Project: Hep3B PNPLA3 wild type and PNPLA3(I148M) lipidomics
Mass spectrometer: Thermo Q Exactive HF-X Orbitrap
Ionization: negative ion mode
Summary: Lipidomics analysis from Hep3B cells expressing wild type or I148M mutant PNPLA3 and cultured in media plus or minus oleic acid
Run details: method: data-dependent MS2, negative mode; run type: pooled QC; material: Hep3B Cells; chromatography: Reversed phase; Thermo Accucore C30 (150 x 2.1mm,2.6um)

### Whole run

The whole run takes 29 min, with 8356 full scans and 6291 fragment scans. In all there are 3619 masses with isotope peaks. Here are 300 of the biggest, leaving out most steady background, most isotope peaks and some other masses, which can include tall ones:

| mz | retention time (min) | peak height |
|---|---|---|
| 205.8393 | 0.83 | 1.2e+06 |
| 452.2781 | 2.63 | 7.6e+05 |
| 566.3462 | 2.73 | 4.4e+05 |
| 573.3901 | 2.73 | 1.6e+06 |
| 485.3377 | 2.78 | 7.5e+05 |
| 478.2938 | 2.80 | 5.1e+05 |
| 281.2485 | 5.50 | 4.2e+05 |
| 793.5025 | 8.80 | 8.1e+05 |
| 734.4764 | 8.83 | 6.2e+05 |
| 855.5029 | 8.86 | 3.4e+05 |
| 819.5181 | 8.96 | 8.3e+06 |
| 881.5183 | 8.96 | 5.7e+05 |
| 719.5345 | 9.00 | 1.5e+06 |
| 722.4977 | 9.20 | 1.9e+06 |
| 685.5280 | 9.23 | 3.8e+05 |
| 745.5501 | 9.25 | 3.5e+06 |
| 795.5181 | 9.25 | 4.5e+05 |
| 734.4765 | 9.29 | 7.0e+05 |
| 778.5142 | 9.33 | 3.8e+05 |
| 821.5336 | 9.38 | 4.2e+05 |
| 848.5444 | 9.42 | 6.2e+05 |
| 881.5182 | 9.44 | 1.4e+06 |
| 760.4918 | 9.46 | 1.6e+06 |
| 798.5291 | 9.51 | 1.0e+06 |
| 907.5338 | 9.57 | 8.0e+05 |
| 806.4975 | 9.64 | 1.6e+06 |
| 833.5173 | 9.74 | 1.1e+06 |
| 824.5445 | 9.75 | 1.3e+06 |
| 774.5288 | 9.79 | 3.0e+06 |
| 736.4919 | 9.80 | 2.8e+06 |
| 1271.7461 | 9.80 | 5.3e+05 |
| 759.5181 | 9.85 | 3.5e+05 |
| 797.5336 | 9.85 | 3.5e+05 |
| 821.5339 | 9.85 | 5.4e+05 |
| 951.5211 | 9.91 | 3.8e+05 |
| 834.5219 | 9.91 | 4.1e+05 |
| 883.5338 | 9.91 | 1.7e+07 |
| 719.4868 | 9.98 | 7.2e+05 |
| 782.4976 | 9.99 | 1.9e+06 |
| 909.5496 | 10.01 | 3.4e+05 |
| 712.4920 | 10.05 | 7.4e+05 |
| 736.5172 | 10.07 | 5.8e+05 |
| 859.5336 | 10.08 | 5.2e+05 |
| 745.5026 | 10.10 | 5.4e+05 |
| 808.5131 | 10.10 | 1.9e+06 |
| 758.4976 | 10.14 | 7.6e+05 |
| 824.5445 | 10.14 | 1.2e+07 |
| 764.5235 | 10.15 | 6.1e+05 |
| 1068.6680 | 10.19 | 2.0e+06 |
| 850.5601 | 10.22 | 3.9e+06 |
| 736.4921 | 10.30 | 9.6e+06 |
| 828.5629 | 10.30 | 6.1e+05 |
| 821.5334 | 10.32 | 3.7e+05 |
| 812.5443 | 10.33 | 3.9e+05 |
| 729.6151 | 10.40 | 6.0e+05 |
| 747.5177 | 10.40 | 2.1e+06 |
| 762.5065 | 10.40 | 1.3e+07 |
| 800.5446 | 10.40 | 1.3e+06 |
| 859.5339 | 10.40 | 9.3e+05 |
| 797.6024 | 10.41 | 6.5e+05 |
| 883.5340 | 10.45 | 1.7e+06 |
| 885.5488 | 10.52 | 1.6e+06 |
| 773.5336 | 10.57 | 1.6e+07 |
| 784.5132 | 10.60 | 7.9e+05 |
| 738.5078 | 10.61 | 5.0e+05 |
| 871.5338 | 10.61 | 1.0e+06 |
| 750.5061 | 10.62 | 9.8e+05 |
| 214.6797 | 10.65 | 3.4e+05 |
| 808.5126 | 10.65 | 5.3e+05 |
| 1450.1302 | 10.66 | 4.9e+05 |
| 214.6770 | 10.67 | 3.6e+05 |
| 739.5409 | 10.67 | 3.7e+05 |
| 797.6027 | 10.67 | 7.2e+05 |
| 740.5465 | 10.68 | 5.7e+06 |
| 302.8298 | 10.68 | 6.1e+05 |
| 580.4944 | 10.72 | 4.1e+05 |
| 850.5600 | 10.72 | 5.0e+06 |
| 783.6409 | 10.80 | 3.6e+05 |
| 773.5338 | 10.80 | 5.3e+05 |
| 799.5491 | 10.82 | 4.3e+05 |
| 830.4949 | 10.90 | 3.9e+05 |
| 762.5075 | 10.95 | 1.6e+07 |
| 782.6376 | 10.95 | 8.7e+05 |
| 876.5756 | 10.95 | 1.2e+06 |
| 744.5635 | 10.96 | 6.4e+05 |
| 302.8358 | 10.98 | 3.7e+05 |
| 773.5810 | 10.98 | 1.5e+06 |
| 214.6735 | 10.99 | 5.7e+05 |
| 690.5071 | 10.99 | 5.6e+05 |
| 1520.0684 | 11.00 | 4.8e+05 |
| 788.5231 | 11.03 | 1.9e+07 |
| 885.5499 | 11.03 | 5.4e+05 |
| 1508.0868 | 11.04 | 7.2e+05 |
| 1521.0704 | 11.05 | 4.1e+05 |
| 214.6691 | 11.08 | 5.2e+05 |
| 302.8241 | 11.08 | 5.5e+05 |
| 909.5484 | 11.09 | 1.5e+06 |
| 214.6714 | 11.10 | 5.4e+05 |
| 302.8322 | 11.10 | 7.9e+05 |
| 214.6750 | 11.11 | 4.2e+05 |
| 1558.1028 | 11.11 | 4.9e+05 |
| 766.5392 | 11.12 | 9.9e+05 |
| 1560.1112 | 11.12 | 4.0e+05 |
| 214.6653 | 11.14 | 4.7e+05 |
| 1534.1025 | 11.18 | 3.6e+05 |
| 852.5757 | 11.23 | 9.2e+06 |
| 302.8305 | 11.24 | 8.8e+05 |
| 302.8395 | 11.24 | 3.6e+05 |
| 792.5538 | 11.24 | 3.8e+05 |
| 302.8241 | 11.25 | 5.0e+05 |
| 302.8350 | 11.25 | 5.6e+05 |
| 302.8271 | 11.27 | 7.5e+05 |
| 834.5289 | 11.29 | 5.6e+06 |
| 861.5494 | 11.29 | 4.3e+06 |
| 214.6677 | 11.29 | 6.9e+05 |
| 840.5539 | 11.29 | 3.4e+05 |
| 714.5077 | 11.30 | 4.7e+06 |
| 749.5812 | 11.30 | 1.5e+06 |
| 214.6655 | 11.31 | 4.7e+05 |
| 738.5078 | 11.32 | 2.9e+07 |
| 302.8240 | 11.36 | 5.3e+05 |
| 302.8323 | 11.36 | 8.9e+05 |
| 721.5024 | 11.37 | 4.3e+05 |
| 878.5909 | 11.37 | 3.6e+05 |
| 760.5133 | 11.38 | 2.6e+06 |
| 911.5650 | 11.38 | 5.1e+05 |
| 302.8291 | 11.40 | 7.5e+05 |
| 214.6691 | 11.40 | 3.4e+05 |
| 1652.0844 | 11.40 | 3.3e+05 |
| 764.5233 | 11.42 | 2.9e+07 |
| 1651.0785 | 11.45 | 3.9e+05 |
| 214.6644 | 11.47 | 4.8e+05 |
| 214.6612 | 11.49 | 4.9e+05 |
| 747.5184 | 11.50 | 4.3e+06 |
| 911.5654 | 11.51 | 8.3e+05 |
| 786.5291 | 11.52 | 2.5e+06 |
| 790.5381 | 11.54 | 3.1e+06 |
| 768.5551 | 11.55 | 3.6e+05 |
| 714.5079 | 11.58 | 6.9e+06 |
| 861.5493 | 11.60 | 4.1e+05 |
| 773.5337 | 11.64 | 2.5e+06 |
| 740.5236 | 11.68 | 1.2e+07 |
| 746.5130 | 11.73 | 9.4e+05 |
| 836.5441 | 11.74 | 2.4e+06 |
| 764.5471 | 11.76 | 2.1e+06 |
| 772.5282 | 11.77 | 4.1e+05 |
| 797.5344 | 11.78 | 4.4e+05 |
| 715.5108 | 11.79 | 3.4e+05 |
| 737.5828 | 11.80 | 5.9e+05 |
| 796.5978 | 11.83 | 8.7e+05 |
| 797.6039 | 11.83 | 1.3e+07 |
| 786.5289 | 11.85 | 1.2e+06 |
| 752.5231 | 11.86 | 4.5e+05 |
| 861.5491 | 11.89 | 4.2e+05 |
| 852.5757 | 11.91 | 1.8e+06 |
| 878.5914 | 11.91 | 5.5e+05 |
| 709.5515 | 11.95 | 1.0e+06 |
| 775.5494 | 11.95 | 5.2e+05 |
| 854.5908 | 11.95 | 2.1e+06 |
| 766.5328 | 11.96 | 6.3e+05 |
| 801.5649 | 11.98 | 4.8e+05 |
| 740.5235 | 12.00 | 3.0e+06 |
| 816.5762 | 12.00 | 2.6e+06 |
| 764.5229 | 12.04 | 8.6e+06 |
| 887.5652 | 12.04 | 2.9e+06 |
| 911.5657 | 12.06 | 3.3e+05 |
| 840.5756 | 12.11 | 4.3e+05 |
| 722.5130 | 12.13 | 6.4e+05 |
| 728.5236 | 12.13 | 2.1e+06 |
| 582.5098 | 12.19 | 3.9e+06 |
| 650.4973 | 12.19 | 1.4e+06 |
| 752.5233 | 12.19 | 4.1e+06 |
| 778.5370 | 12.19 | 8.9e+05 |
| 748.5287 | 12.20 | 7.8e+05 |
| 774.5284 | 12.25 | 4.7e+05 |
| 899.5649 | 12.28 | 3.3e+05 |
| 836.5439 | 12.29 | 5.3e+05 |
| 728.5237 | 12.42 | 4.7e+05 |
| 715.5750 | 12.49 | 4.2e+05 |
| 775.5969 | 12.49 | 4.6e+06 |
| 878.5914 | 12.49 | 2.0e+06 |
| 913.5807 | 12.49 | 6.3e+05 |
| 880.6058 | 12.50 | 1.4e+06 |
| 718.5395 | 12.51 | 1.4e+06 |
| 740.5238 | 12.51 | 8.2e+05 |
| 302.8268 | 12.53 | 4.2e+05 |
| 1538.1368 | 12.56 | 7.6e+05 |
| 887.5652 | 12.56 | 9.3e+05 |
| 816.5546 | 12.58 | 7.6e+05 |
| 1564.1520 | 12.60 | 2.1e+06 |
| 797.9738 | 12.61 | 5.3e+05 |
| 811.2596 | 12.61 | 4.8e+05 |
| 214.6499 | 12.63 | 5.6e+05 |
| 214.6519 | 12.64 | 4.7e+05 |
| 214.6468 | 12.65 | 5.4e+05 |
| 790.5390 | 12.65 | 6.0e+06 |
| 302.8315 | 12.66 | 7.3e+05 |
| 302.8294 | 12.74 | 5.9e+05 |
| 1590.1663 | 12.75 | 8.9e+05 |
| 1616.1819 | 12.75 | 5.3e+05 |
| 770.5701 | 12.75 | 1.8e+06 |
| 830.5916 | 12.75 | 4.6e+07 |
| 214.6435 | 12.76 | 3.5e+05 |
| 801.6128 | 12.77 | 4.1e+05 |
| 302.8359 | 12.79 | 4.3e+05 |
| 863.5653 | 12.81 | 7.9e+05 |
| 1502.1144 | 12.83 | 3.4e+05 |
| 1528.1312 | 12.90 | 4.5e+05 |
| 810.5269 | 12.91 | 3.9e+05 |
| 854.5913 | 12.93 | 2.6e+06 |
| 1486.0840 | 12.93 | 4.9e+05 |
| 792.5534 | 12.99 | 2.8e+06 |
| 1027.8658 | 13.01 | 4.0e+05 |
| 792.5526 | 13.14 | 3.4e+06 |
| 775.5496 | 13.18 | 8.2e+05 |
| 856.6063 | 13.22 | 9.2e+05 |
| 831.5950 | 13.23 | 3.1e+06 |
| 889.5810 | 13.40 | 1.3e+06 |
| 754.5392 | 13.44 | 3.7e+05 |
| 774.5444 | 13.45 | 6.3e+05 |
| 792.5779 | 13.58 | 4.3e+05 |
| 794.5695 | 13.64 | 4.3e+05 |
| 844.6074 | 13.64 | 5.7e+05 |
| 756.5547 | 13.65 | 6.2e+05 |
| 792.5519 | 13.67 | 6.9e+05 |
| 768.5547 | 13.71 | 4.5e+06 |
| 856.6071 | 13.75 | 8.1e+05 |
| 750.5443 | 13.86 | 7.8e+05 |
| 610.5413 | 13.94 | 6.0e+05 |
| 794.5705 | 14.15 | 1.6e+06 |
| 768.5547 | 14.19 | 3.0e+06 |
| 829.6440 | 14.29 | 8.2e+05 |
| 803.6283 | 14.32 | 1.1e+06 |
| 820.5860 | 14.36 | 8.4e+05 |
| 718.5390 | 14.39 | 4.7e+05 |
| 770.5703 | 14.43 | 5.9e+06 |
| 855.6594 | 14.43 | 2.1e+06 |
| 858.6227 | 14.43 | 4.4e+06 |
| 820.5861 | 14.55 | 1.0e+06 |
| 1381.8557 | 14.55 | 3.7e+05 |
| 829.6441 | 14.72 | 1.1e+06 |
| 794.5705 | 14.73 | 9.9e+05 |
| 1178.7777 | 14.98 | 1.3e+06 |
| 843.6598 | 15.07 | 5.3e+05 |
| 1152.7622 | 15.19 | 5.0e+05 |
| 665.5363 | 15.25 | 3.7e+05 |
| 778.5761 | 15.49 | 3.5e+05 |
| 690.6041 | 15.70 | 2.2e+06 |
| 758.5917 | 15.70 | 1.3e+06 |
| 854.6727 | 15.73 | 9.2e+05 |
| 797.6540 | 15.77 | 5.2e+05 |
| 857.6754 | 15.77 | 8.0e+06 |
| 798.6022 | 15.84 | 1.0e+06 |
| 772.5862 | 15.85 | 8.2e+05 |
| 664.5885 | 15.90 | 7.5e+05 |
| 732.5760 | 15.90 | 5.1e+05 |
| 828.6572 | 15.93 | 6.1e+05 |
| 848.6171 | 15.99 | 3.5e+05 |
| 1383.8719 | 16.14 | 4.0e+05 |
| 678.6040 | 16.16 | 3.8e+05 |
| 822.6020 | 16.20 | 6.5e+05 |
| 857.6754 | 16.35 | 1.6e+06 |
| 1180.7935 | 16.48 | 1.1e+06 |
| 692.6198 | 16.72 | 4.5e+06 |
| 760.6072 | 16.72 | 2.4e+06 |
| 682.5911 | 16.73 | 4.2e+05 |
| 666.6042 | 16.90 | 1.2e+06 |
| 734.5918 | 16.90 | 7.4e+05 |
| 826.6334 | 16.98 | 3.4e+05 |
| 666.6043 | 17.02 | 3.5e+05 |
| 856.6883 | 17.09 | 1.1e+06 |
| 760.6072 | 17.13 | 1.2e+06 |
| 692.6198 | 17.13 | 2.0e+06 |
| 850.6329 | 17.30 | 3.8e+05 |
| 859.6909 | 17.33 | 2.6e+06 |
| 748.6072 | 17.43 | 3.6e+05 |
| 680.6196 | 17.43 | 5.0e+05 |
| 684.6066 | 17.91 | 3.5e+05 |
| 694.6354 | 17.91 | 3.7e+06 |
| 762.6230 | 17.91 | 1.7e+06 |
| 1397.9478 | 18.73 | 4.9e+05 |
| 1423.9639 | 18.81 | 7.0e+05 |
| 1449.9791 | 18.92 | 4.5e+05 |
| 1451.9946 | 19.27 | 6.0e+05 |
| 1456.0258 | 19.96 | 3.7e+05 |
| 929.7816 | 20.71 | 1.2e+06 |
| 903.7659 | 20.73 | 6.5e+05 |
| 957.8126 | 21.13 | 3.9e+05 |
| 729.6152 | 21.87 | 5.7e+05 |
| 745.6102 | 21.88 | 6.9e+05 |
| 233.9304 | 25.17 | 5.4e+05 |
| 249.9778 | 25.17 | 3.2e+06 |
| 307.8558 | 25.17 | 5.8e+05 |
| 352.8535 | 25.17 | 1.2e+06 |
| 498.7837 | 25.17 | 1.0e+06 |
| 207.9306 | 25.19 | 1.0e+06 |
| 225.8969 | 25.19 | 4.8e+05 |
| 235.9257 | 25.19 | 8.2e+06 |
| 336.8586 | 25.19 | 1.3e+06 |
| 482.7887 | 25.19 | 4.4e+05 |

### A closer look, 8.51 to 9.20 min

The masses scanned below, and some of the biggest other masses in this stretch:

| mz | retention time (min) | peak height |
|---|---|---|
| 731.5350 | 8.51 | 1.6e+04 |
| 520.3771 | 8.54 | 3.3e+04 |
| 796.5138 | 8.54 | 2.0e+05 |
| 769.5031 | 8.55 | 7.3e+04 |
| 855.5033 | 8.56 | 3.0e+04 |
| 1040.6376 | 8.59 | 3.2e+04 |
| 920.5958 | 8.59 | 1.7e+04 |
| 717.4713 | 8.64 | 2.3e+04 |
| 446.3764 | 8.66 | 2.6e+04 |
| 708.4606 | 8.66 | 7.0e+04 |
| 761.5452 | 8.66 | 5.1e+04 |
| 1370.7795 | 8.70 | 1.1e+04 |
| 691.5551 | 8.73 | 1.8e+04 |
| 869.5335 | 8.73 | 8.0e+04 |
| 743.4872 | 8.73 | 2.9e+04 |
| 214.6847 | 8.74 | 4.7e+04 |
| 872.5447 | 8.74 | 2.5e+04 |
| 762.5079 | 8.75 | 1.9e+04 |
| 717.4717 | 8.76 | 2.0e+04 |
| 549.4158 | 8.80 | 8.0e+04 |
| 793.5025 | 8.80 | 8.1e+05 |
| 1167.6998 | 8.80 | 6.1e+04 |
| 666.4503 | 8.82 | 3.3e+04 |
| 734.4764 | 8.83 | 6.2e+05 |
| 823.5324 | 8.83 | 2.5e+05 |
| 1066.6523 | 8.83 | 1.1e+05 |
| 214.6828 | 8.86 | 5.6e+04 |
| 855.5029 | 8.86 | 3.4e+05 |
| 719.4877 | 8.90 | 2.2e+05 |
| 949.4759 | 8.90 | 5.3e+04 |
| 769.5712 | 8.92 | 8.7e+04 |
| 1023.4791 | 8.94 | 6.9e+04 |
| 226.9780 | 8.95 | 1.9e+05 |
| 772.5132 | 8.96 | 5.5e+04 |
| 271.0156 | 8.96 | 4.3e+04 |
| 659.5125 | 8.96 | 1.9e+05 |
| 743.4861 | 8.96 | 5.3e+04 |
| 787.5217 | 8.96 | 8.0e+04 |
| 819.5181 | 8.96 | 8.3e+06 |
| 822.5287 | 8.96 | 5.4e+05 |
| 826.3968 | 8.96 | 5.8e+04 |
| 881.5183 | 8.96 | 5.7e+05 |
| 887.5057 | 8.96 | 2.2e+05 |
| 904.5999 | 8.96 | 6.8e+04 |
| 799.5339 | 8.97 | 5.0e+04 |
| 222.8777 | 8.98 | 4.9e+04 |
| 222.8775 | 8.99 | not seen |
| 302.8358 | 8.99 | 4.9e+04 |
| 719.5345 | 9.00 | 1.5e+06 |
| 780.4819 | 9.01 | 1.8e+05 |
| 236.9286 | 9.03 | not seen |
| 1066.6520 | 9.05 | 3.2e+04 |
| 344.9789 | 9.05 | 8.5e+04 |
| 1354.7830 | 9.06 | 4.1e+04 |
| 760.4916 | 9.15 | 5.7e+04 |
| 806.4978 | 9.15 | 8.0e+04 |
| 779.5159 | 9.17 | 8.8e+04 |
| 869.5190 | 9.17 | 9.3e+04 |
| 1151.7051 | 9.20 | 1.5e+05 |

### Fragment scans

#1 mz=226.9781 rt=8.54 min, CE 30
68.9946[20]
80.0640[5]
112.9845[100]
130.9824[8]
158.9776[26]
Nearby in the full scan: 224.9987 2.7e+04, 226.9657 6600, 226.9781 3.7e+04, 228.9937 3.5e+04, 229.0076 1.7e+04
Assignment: Best ion formula, uncertain: C4HF6O4-. This scan alone may not settle the call. Confidence 0.69.
Fragment ions:
112.9845 C2F3O2-

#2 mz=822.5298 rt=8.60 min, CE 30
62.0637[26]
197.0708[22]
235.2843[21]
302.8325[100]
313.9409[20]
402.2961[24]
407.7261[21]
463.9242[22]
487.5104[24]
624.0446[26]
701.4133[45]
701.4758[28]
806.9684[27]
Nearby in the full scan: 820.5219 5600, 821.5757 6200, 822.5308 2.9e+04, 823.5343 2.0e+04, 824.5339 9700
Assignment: Best ion formula, uncertain: C45H77NO10P-. This scan alone may not settle the call. Some main peaks are unassigned, so the spectrum may be mixed.

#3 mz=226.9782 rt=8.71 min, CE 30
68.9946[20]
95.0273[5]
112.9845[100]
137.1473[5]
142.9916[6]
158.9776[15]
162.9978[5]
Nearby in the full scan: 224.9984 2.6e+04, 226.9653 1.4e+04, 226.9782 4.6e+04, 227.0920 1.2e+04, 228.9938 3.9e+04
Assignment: Best ion formula, uncertain: C4HF6O4-.

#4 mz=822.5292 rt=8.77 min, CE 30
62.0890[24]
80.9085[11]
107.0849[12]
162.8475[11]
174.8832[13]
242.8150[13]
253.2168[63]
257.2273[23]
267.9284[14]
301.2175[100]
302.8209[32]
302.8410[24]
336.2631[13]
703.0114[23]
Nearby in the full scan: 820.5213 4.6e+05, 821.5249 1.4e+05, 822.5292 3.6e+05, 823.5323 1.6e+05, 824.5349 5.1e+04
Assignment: Likely the lipid PC 36:6 (C44H76NO8P, [M+HCOO]-). Some main peaks are unassigned, so the spectrum may be mixed.

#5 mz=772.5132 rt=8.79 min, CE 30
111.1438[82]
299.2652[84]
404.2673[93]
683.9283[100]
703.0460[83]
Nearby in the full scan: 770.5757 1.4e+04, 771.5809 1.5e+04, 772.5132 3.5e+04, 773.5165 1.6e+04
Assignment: Best ion formula, uncertain: C41H75NO10P-. Some main peaks are unassigned, so the spectrum may be mixed.

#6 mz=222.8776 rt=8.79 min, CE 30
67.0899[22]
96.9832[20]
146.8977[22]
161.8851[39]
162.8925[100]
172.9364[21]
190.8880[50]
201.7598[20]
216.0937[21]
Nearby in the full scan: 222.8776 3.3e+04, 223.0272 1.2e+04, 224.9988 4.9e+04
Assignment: Likely inorganic or metal-containing ion. Confidence 0.80.

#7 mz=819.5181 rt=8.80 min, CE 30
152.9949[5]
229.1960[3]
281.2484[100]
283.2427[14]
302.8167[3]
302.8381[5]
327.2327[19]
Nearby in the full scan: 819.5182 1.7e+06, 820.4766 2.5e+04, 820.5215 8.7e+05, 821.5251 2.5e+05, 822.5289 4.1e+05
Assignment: The fragments point to phosphatidylglycerol (or its isomer BMP): PG 18:1_22:6, C46H77O10P, [M-H]-.
Fragment ions:
152.9949 C3H6O5P-
281.2484 C18H33O2-
283.2427 C21H31-
327.2327 C22H31O2-

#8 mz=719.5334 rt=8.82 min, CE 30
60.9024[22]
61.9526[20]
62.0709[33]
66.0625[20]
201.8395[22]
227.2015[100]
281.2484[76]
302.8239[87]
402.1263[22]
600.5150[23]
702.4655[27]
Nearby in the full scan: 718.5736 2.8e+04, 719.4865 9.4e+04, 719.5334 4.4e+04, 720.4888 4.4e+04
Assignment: Composition C38H76N2O8P-; not identified further. This scan alone may not settle the call. Some main peaks are unassigned, so the spectrum may be mixed. The spectrum may be mixed.

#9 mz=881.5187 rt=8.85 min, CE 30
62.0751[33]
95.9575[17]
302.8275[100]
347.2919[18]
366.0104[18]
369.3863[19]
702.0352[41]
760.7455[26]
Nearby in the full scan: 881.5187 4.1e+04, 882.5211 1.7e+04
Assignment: Best ion formula, uncertain: C47H78O13P-. This scan alone may not settle the call. Some main peaks are unassigned, so the spectrum may be mixed.

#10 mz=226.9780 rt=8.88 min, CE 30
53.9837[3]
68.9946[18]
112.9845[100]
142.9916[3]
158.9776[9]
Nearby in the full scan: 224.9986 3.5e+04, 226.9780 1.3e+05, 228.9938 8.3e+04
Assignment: Best ion formula, uncertain: C4HF6O4-. This scan alone may not settle the call. Confidence 0.69.
Fragment ions:
112.9845 C2F3O2-

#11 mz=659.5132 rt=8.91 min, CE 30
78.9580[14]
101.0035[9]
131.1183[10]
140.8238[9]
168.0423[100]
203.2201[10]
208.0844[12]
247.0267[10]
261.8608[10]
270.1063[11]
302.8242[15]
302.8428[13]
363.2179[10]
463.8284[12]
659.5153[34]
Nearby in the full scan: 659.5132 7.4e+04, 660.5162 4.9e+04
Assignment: Likely the lipid SM 31:1;O2 (C36H73N2O6P, [M-H]-). Confidence 0.77.
Fragment ions:
78.9580 O3P-
131.1183 C6H15N2O-
168.0423 C4H11NO4P-
208.0844 C10H12N2O3-•
659.5153 C36H72N2O6P- precursor

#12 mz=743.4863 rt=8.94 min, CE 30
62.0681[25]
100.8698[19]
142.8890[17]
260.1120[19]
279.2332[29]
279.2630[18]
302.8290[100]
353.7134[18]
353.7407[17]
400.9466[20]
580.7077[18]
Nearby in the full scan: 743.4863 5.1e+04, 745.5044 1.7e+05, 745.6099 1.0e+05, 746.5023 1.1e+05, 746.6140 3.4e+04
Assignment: Best ion formula, uncertain: C40H72O10P-. Some main peaks are unassigned, so the spectrum may be mixed.

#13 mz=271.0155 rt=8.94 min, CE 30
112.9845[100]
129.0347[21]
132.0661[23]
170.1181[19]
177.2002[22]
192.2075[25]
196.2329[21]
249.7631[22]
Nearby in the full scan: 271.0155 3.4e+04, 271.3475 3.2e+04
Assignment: No formula scored well. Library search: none.

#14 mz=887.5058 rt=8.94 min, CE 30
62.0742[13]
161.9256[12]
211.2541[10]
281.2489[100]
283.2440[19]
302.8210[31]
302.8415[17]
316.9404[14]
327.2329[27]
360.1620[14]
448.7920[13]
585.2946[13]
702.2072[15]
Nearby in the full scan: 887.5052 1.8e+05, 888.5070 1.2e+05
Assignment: Comes out with scan 7, and the two masses fit one molecule, C46H77O10P, as [M-H]- there and [M-H+HCOONa]- here. That would make the ion C47H77NaO12P-.
Fragment ions:
281.2489 C18H33O2-
327.2329 C22H31O2-
585.2946 C31H47NaO7P-

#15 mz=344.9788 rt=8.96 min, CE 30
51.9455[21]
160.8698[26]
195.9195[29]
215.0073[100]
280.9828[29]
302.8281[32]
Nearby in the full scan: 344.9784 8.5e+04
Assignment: Likely inorganic or metal-containing ion. Confidence 0.65.

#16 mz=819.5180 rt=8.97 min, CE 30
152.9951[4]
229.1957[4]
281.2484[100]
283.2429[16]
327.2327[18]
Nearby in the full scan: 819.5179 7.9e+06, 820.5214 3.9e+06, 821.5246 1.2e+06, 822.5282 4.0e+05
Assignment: The fragments point to phosphatidylglycerol (or its isomer BMP): PG 18:1_22:6, C46H77O10P, [M-H]-.
Fragment ions:
281.2484 C18H33O2-
283.2429 C21H31-
327.2327 C22H31O2-

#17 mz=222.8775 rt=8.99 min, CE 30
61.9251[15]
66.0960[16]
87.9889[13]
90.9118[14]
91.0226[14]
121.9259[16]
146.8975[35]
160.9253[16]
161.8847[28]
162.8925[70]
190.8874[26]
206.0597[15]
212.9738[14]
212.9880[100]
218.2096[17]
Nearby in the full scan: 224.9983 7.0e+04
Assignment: Likely inorganic or metal-containing ion. Confidence 0.65.

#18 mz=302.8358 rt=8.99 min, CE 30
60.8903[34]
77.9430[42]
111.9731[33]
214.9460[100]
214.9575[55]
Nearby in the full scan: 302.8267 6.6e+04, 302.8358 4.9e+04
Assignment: Likely inorganic or metal-containing ion. Confidence 0.65. The spectrum may be mixed.

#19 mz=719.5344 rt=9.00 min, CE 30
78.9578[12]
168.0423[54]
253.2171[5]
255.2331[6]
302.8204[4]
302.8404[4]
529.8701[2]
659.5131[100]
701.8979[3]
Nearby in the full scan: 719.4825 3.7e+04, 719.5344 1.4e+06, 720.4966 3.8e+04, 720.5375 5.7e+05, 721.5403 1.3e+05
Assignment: [M+HCOO]- of SM 32:1;O2, C37H75N2O6P (rule-based lipid annotation). Only the total of carbons and double bonds is known.
Fragment ions:
168.0423 C4H11NO4P-
253.2171 C16H29O2-
255.2331 C16H31O2-
659.5131 C36H72N2O6P- (C2H4O2 lost)

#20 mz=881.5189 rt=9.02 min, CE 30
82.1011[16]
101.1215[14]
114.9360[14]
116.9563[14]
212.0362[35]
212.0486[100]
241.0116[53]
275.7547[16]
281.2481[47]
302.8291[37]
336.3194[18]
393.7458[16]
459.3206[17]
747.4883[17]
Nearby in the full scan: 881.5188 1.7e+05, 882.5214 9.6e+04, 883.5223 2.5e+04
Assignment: C47H78O13P-; most likely C47H79O13P as [M-H]-. No structure assigned.

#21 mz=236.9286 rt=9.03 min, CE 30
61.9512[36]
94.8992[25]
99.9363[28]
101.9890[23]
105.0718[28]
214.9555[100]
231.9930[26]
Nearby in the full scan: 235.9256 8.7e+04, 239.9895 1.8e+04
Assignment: Likely inorganic or metal-containing ion. Confidence 0.65.

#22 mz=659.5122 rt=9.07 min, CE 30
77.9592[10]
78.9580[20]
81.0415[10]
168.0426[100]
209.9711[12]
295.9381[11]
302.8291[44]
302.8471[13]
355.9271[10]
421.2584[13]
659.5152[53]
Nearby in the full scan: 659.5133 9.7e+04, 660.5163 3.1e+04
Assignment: Elutes with scan 19, whose fragments include this mass, so it may be a piece formed before the scan. Going by this scan only: Likely the lipid SM 31:1;O2 (C36H73N2O6P, [M-H]-). This scan alone may not settle the call. Confidence 0.71.
Fragment ions:
78.9580 O3P-
168.0426 C4H11NO4P-
659.5152 C36H72N2O6P- precursor

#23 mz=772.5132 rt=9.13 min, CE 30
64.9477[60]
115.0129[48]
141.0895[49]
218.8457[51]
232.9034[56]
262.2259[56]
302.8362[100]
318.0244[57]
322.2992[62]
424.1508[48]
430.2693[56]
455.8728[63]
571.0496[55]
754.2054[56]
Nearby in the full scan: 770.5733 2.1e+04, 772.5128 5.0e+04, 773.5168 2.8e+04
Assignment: Best ion formula, uncertain: C41H75NO10P-. Some main peaks are unassigned, so the spectrum may be mixed.

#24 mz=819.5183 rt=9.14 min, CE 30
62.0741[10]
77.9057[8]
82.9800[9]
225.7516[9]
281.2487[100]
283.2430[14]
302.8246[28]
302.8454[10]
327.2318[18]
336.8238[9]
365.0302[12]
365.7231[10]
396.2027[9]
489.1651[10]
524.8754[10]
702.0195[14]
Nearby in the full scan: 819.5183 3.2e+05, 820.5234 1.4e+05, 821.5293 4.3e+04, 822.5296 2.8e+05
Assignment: C46H76O10P-; most likely C46H77O10P as [M-H]-. No structure assigned. Confidence 1.00. Class: Glycerophospholipids.
Fragment ions:
281.2487 C18H33O2-
283.2430 C21H31-
327.2318 C22H31O2-

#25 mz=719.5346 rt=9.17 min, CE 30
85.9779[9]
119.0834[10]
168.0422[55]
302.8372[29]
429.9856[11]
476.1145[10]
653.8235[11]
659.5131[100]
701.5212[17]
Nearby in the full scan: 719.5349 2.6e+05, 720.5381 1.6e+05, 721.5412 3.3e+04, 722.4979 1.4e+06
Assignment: Level 3: SM 32:1;O2 | C37H75N2O6P | [M+HCOO]-.
Fragment ions:
119.0834 C4H11N2O2-
168.0422 C4H11NO4P-
659.5131 C36H72N2O6P- (C2H4O2 lost)
701.5212 C38H74N2O7P- (H2O lost)

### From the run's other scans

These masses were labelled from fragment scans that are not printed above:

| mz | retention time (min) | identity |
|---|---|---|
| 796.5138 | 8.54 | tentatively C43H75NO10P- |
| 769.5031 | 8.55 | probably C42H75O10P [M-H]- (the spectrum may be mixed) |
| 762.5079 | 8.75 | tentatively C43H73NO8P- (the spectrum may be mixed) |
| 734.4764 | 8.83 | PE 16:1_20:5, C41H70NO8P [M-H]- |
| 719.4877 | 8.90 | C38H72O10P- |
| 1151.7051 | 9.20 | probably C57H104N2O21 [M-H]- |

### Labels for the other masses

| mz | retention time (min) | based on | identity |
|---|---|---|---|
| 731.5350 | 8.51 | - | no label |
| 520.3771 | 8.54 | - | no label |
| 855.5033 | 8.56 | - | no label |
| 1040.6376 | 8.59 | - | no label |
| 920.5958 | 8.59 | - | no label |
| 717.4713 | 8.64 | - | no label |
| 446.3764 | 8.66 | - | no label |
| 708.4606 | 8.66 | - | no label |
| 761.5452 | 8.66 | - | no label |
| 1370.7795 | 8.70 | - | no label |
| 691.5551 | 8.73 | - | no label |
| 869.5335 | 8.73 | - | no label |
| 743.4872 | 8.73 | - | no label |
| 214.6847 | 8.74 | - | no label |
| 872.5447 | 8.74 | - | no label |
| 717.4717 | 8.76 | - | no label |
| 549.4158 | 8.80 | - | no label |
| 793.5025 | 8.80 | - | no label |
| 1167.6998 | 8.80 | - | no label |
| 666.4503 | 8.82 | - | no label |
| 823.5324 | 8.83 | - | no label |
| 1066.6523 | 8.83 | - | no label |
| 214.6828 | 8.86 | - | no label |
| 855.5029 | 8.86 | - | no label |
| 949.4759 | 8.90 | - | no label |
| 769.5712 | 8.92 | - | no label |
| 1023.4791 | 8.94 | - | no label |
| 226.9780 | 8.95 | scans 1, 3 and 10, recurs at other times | tentatively C4HF6O4- (perhaps background, or a peak's tail) |
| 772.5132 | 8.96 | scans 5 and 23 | tentatively C41H75NO10P- (the spectrum may be mixed) |
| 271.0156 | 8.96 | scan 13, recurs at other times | no label (perhaps background, or a peak's tail) |
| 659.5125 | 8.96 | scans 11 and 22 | likely SM 31:1;O2, C36H73N2O6P [M-H]- |
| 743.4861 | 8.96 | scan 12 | tentatively C40H72O10P- (the spectrum may be mixed) |
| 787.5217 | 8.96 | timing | probably [M+HCOO+HCOONa]- of the molecule that gives 719.5345 (SM 32:1;O2) |
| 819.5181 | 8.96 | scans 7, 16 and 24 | PG 18:1_22:6 or its isomer BMP, C46H77O10P [M-H]- |
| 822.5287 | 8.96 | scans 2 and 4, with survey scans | probably an isotope peak of 819.5181, and not the ion that its scan alone suggests |
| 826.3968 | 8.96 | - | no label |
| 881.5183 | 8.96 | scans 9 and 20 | probably C47H79O13P [M-H]- |
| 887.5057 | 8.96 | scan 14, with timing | probably [M-H+HCOONa]- of the molecule that gives 819.5181 (PG 18:1_22:6 or its isomer BMP) |
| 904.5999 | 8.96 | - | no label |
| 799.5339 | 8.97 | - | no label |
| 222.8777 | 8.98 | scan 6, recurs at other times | probably an inorganic or metal-containing ion (perhaps background, or a peak's tail) |
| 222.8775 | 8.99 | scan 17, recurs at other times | probably an inorganic or metal-containing ion (not in the survey scan, so doubtful) (perhaps background, or a peak's tail) |
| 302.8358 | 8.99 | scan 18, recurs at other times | probably an inorganic or metal-containing ion (perhaps background, or a peak's tail) |
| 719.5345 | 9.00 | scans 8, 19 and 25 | SM 32:1;O2, C37H75N2O6P [M+HCOO]- |
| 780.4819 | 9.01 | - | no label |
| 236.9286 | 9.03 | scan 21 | probably an inorganic or metal-containing ion (not in the survey scan, so doubtful) |
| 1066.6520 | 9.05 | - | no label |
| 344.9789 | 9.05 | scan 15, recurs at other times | probably an inorganic or metal-containing ion (perhaps background, or a peak's tail) |
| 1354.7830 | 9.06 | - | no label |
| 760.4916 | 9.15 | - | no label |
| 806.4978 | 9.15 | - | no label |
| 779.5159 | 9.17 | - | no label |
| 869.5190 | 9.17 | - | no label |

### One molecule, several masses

- At 8.96 min, 2 masses probably come from one molecule, PG 18:1_22:6 or its isomer BMP (C46H77O10P): 819.5181 [M-H]- and 887.5057 [M-H+HCOONa]-.
- At 9.00 min, 2 masses probably come from one molecule, SM 32:1;O2 (C37H75N2O6P): 719.5345 [M+HCOO]- and 787.5217 [M+HCOO+HCOONa]-.